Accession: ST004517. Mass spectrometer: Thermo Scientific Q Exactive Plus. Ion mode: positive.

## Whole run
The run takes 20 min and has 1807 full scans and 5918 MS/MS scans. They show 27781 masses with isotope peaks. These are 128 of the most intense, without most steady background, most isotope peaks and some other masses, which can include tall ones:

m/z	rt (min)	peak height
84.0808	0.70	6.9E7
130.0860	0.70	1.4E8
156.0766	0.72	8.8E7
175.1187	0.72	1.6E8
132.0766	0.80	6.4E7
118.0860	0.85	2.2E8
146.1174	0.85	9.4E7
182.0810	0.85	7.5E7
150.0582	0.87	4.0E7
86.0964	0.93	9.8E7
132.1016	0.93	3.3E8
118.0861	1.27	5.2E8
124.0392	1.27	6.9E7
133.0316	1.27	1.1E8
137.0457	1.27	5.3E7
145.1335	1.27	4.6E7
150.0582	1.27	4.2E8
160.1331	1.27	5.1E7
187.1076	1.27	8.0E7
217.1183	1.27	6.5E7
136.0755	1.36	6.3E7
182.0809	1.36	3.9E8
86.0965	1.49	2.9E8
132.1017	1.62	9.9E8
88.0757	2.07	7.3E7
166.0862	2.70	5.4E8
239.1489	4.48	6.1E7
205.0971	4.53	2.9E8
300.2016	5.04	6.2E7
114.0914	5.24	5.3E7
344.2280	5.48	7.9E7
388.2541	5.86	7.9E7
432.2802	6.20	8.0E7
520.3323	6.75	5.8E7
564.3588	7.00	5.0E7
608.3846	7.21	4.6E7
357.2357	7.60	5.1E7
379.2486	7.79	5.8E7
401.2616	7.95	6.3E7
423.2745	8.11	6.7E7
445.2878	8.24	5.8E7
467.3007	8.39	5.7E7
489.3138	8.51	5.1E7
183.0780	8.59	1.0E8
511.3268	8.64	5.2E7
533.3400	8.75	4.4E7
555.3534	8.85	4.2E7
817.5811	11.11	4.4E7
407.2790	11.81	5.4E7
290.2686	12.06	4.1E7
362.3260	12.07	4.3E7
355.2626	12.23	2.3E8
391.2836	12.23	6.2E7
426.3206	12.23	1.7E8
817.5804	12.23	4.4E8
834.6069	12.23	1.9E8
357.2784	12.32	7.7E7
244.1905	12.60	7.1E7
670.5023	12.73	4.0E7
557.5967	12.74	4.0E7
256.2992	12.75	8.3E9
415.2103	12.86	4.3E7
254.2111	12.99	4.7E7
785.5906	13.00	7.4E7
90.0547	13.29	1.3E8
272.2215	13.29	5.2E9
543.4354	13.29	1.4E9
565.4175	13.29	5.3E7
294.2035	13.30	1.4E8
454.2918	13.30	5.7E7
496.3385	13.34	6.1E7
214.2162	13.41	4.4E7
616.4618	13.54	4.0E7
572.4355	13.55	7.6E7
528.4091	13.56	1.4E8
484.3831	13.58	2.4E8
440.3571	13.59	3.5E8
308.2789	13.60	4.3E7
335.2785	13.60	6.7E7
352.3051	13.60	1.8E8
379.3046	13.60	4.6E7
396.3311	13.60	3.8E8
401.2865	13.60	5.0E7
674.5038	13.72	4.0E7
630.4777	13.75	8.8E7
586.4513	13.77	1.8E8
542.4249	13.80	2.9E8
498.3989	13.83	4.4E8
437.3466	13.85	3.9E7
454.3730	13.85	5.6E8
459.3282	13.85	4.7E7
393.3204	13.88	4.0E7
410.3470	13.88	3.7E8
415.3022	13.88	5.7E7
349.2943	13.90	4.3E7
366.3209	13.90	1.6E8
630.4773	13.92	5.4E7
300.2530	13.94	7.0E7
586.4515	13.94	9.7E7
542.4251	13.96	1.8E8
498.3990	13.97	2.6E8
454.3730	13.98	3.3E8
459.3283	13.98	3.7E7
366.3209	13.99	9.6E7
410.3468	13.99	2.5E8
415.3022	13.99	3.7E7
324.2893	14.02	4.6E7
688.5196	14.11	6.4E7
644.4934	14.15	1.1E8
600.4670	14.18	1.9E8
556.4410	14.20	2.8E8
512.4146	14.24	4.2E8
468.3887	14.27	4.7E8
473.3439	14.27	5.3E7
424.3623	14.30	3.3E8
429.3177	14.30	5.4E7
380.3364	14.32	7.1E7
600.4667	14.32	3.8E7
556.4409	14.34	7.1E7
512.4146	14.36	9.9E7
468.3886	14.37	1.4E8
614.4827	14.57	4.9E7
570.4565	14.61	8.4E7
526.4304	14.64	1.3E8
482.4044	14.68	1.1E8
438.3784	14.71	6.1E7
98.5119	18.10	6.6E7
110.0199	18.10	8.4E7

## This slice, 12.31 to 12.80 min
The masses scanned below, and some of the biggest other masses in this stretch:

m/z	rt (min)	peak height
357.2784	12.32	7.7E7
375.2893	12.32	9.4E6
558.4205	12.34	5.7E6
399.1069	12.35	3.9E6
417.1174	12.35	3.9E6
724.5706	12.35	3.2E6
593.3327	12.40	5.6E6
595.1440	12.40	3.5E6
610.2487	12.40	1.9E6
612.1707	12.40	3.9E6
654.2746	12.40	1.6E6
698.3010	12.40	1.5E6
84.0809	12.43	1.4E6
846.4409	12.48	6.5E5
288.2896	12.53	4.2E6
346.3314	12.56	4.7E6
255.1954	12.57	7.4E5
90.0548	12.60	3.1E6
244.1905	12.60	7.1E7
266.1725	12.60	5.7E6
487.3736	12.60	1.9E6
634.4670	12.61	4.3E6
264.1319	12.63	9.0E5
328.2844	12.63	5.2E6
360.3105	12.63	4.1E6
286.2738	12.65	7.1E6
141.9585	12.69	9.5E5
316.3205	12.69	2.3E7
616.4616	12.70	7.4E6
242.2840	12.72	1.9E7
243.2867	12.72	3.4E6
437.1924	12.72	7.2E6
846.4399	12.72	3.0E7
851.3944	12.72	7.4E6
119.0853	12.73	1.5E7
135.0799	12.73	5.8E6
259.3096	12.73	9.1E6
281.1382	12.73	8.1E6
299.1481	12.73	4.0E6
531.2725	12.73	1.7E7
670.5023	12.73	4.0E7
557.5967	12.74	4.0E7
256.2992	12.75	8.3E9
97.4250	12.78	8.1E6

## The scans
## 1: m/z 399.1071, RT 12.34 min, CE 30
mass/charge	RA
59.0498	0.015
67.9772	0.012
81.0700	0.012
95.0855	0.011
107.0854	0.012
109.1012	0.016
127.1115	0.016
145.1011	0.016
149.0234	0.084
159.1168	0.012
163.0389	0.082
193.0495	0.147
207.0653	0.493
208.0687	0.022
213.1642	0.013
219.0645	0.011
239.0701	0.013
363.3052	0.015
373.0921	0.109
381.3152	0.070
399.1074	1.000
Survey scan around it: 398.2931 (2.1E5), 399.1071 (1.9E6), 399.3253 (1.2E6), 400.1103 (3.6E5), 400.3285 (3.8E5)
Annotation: Tentative formulas, best first: C21H19O8+ 0.83. Under C21H19O8+: assigned ions: 373.0921 C19H17O8+, 207.0653 C11H11O4+, 193.0495 C10H9O4+, 163.0389 C9H7O3+, 149.0234 C8H5O3+.

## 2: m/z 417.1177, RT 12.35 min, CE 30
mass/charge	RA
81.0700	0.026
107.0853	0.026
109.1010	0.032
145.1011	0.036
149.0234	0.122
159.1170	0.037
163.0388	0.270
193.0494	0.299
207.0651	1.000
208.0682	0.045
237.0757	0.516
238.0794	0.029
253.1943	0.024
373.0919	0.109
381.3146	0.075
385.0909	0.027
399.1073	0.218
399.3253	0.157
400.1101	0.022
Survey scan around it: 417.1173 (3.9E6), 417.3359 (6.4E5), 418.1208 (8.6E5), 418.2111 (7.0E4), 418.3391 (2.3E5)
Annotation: [M+H]+ of C21H20O9; best candidate, uncertain: COC(=O)c1ccc(C(=O)OCCOC(=O)c2ccc(C(=O)OCCO)cc2)cc1. (p = 0.64).
Candidates for C21H20O9 [M+H]+, with the chance of each:
- COC(=O)c1ccc(C(=O)OCCOC(=O)c2ccc(C(=O)OCCO)cc2)cc1, p=0.64
- not listed, p=0.36
Peaks:
- 149.0234 C8H5O3+
- 163.0388 C9H7O3+
- 193.0494 C10H9O4+
- 207.0651 C11H11O4+
- 237.0757 C12H13O5+
- 373.0919 C19H17O8+ (loss of C2H4O)
- 399.1073 C21H19O8+ (loss of H2O)

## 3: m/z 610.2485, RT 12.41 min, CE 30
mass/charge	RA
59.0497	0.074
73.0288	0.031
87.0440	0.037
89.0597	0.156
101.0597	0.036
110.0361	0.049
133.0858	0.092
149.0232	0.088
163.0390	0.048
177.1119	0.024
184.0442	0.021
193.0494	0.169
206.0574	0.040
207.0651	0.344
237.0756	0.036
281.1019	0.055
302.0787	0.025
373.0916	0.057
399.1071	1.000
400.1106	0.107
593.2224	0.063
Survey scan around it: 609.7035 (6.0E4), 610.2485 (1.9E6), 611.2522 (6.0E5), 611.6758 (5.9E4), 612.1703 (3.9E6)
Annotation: Fragments with one fitting formula: 133.0858 C6H13O3+, 89.0597 C4H9O2+, 59.0497 C3H7O+. Possible markers: 89.0597 (polyethylene glycol unit).

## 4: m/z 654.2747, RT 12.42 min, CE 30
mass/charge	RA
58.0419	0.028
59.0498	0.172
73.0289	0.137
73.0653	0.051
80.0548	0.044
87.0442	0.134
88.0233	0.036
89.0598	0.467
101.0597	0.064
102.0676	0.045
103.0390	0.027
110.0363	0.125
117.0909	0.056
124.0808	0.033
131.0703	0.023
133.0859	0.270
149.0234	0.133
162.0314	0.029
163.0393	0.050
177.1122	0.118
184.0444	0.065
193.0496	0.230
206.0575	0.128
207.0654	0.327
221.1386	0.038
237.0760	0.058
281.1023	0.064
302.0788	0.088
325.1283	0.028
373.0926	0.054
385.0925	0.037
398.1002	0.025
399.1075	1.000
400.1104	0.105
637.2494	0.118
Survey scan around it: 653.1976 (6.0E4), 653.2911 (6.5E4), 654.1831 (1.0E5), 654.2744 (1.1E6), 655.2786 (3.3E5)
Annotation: Losses from the precursor: NH3 to 637.2494. Fragments with one fitting formula: 133.0859 C6H13O3+, 117.0909 C6H13O2+, 101.0597 C5H9O2+, 89.0598 C4H9O2+, 87.0442 C4H7O2+, 73.0653 C4H9O+, 73.0289 C3H5O2+, 59.0498 C3H7O+. Possible markers: 133.0859 (polyethylene glycol unit), 89.0598 (polyethylene glycol unit).

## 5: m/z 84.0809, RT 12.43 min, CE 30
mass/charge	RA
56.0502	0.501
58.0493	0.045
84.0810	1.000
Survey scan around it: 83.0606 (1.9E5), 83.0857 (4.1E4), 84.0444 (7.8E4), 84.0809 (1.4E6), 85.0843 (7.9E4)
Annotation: The ion is C5H10N+. This scan alone may not settle the call. (p = 0.98).
Candidates, with the chance of each:
- Prolinol, OCC1CCCN1 as [M+H-H2O]+, p=0.24
- piperidin-3-ol, OC1CCCNC1 as [M+H-H2O]+, p=0.09
- Tetrahydropyridine, C1=CNCCC1 as [M+H]+, p=0.04
- not listed, p=0.63
Peaks:
- 56.0502 C3H6N+ (loss of C2H4)
- 84.0810 C5H10N+ (precursor)

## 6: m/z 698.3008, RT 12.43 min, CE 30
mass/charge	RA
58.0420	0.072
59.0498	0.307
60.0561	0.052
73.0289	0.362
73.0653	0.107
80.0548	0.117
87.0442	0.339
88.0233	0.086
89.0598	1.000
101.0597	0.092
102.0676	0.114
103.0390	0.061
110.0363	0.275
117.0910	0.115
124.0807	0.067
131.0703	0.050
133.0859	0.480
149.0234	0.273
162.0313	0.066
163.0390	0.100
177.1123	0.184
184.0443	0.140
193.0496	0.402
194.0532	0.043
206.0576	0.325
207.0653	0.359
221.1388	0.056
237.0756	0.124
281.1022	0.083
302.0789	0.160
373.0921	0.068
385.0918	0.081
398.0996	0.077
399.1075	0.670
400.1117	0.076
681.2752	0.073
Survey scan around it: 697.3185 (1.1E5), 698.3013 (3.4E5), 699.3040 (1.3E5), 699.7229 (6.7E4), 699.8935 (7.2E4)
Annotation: Fragments with one fitting formula: 133.0859 C6H13O3+, 117.0910 C6H13O2+, 103.0390 C4H7O3+, 101.0597 C5H9O2+, 89.0598 C4H9O2+, 87.0442 C4H7O2+, 73.0653 C4H9O+, 73.0289 C3H5O2+, 59.0498 C3H7O+. Possible markers: 133.0859 (polyethylene glycol unit), 89.0598 (polyethylene glycol unit).

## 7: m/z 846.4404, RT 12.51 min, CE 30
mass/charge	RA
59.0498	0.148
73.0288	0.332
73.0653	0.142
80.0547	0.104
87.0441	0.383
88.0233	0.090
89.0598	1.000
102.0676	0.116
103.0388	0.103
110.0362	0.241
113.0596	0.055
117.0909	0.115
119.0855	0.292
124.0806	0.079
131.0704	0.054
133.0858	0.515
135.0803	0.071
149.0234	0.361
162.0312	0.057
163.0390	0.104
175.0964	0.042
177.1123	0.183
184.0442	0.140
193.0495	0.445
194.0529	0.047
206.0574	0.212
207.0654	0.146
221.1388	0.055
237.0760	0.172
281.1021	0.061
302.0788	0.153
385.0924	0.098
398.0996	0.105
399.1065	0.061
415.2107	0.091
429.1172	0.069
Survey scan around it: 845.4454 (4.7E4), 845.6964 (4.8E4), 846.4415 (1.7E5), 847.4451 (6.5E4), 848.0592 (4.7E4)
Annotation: Fragments with one fitting formula: 135.0803 C9H11O+, 133.0858 C6H13O3+, 131.0704 C6H11O3+, 119.0855 C9H11+, 117.0909 C6H13O2+, 113.0596 C6H9O2+, 103.0388 C4H7O3+, 89.0598 C4H9O2+, 87.0441 C4H7O2+, 73.0653 C4H9O+, 73.0288 C3H5O2+, 59.0498 C3H7O+. Possible markers: 133.0858 (polyethylene glycol unit), 89.0598 (polyethylene glycol unit).

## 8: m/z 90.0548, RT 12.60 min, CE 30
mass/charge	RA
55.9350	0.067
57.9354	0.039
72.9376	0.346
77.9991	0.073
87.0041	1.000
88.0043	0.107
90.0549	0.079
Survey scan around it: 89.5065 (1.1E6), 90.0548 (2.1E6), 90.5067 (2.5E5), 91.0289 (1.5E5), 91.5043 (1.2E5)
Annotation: The ion is C3H8NO2+. Some main peaks are unassigned, so the spectrum may be mixed.

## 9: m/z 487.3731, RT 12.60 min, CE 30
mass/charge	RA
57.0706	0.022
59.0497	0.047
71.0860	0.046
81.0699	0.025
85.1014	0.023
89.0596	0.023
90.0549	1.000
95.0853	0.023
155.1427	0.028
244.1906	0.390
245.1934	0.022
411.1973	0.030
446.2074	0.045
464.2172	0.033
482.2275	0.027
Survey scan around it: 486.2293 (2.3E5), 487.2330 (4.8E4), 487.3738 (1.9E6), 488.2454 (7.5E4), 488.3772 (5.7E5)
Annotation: Ion formula probably C26H51N2O6+. Another ion of the same compound would help confirm this. (p = 0.51).
Peaks:
- 59.0497 C3H7O+
- 71.0860 C5H11+
- 90.0549 C3H8NO2+
- 244.1906 C13H26NO3+

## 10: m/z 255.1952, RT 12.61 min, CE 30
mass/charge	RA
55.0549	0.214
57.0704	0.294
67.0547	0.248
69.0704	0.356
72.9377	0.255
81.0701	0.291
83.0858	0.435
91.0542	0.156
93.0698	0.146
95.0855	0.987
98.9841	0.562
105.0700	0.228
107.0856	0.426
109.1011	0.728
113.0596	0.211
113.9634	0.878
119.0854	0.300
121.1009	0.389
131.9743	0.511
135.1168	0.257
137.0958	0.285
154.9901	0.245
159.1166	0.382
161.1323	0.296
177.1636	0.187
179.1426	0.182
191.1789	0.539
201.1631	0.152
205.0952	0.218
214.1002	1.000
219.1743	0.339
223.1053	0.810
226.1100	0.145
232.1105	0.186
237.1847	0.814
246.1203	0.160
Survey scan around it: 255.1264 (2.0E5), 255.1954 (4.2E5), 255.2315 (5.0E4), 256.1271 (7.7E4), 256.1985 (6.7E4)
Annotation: The ion is C15H27O3+. (p = 0.99).
Peaks:
- 55.0549 C4H7+
- 57.0704 C4H9+
- 67.0547 C5H7+
- 69.0704 C5H9+
- 81.0701 C6H9+
- 83.0858 C6H11+
- 91.0542 C7H7+
- 93.0698 C7H9+
- 95.0855 C7H11+
- 105.0700 C8H9+
- 107.0856 C8H11+
- 109.1011 C8H13+
- 113.0596 C6H9O2+
- 119.0854 C9H11+
- 121.1009 C9H13+
- 135.1168 C10H15+
- 137.0958 C9H13O+
- 159.1166 C12H15+
- 161.1323 C12H17+
- 177.1636 C13H21+ (loss of C2H6O3)
- 179.1426 C12H19O+ (loss of C3H8O2)
- 191.1789 C14H23+ (loss of CH2O2 + H2O)
- 201.1631 C15H21+ (loss of 3 H2O)
- 219.1743 C15H23O+ (loss of 2 H2O)
- 237.1847 C15H25O2+ (loss of H2O)

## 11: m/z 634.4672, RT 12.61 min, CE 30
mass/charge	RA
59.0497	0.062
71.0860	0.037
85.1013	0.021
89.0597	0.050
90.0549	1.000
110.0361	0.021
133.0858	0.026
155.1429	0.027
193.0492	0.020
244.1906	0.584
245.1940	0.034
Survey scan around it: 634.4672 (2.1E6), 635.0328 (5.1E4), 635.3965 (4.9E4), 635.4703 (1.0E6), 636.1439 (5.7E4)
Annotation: Tentative formulas, best first: C37H64NO7+ 0.88. Under C37H64NO7+: assigned product ions: 244.1906 C13H26NO3+, 90.0549 C3H8NO2+, 59.0497 C3H7O+.

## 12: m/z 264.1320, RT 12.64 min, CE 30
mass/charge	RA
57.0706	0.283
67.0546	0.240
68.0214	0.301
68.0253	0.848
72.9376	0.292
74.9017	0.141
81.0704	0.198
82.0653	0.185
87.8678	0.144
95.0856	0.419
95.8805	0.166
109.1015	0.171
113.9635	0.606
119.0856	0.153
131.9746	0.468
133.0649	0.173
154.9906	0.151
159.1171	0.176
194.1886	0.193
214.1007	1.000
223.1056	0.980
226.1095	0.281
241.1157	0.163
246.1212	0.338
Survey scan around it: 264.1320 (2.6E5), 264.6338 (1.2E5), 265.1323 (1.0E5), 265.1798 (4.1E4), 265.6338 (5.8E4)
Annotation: Losses from the precursor: H2O to 246.1212. Fragments with one fitting formula: 109.1015 C8H13+, 95.0856 C7H11+, 82.0653 C5H8N+, 81.0704 C6H9+, 67.0546 C5H7+, 57.0706 C4H9+.

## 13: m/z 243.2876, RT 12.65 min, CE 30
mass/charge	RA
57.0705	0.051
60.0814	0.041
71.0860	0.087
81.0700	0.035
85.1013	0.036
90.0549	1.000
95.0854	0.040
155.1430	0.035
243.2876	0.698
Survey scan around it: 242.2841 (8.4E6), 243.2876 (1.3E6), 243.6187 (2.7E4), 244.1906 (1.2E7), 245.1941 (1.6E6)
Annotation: The ion is C16H36N+. What was isolated is the M+1 isotope of that ion.

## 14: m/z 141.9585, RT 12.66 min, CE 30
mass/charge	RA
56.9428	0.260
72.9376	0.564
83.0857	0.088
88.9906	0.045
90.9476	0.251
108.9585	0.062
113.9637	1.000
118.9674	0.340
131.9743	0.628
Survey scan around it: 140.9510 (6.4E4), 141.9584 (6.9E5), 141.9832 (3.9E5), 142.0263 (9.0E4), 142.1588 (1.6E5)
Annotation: Likely inorganic or metal-containing ion. (p = 0.80) The spectrum may be mixed.

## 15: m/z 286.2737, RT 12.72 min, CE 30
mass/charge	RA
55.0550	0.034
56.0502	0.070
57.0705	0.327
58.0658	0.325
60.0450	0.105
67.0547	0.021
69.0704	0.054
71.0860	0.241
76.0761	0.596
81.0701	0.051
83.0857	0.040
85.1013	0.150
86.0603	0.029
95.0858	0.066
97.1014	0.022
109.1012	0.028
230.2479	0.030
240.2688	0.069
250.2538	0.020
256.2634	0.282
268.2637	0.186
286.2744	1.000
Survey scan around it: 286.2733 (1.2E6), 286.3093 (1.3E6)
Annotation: Tentatively N-(2-hydroxypropyl)tetradecanamide, CCCCCCCCCCCCCC(=O)NCC(C)O or a related isomer (C17H35NO2, [M+H]+). (p = 0.54) Likely class: Fatty Acyls. The spectrum may be mixed.
Peaks:
- 55.0550 C4H7+
- 56.0502 C3H6N+
- 57.0705 C4H9+
- 58.0658 C3H8N+
- 60.0450 C2H6NO+
- 69.0704 C5H9+
- 71.0860 C5H11+
- 76.0761 C3H10NO+
- 81.0701 C6H9+
- 83.0857 C6H11+
- 85.1013 C6H13+
- 86.0603 C4H8NO+
- 95.0858 C7H11+
- 109.1012 C8H13+
- 230.2479 C14H32NO+ (loss of C3H4O)
- 240.2688 C16H34N+ (loss of CH2O2)
- 256.2634 C16H34NO+ (loss of CH2O)
- 268.2637 C17H34NO+ (loss of H2O)
- 286.2744 C17H36NO2+ (precursor)

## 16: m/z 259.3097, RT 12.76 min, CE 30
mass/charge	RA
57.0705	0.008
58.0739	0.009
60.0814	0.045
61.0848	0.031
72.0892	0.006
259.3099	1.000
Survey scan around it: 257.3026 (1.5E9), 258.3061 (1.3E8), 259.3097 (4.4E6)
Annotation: Fragments with one fitting formula: 60.0814 C3H10N+, 57.0705 C4H9+.

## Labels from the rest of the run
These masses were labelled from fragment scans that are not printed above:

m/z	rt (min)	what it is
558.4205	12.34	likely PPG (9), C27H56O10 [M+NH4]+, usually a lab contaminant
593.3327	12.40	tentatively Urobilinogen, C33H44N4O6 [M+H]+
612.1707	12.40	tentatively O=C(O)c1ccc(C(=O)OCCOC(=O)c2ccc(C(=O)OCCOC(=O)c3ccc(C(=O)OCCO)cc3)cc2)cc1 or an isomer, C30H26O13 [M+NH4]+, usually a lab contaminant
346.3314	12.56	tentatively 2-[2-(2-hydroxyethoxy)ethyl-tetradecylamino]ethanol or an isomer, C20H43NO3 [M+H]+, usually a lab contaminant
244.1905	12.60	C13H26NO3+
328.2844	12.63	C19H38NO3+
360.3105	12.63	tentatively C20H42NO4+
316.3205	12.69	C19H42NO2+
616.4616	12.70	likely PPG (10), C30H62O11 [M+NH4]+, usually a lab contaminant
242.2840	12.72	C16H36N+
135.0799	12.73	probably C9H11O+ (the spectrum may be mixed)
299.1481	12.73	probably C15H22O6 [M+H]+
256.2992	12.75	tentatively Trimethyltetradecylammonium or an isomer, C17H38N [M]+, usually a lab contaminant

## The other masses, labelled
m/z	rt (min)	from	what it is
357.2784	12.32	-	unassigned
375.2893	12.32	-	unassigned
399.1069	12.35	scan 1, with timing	probably [M+H-H2O]+ of the molecule that gives 417.1174 (C21H20O9), usually a lab contaminant
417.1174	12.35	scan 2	tentatively COC(=O)c1ccc(C(=O)OCCOC(=O)c2ccc(C(=O)OCCO)cc2)cc1, C21H20O9 [M+H]+, usually a lab contaminant
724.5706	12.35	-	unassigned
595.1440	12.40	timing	probably [M+H]+ of the molecule that gives 612.1707 (C30H26O13), usually a lab contaminant
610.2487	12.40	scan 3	unassigned
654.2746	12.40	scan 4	unassigned
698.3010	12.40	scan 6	unassigned
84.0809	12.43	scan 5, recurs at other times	probably C5H10N+ (perhaps background, or a peak's tail)
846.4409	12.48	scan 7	unassigned
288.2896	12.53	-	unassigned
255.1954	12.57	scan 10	C15H27O3+
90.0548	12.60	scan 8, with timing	C3H8NO2+, probably an in-source fragment of the molecule that gives 487.3736 (tentatively C26H51N2O6+)
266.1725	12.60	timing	probably [M+Na]+ of the molecule that gives 244.1905 (C13H25NO3)
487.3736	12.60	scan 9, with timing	probably [2M+H]+ of the molecule that gives 244.1905 (C13H25NO3)
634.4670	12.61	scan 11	unassigned
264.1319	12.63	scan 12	unassigned
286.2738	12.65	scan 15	tentatively N-(2-hydroxypropyl)tetradecanamide or an isomer, C17H35NO2 [M+H]+ (the spectrum may be mixed), usually a lab contaminant
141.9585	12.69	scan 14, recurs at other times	probably an inorganic or metal-containing ion (perhaps background, or a peak's tail)
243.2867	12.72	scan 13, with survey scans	probably an isotope peak of 242.2840
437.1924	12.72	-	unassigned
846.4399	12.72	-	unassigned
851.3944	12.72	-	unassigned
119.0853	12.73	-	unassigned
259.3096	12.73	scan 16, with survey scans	probably an isotope peak of 256.2992
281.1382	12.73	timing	probably [M+H-H2O]+ of the molecule that gives 299.1481 (C15H22O6)
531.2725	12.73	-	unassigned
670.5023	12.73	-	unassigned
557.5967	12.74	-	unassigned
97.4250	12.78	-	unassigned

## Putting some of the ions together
- At 12.35 min, 2 masses probably come from one molecule, tentatively COC(=O)c1ccc(C(=O)OCCOC(=O)c2ccc(C(=O)OCCO)cc2)cc1 (C21H20O9), usually a lab contaminant: 417.1174 [M+H]+ and 399.1069 [M+H-H2O]+.
- At 12.40 min, 2 masses probably come from one molecule, tentatively O=C(O)c1ccc(C(=O)OCCOC(=O)c2ccc(C(=O)OCCOC(=O)c3ccc(C(=O)OCCO)cc3)cc2)cc1 or an isomer (C30H26O13), usually a lab contaminant: 612.1707 [M+NH4]+ and 595.1440 [M+H]+.
- At 12.60 min, 3 masses probably come from one molecule, C13H25NO3: 244.1905 [M+H]+, 266.1725 [M+Na]+ and 487.3736 [2M+H]+.
- At 12.73 min, 2 masses probably come from one molecule, C15H22O6: 299.1481 [M+H]+ and 281.1382 [M+H-H2O]+.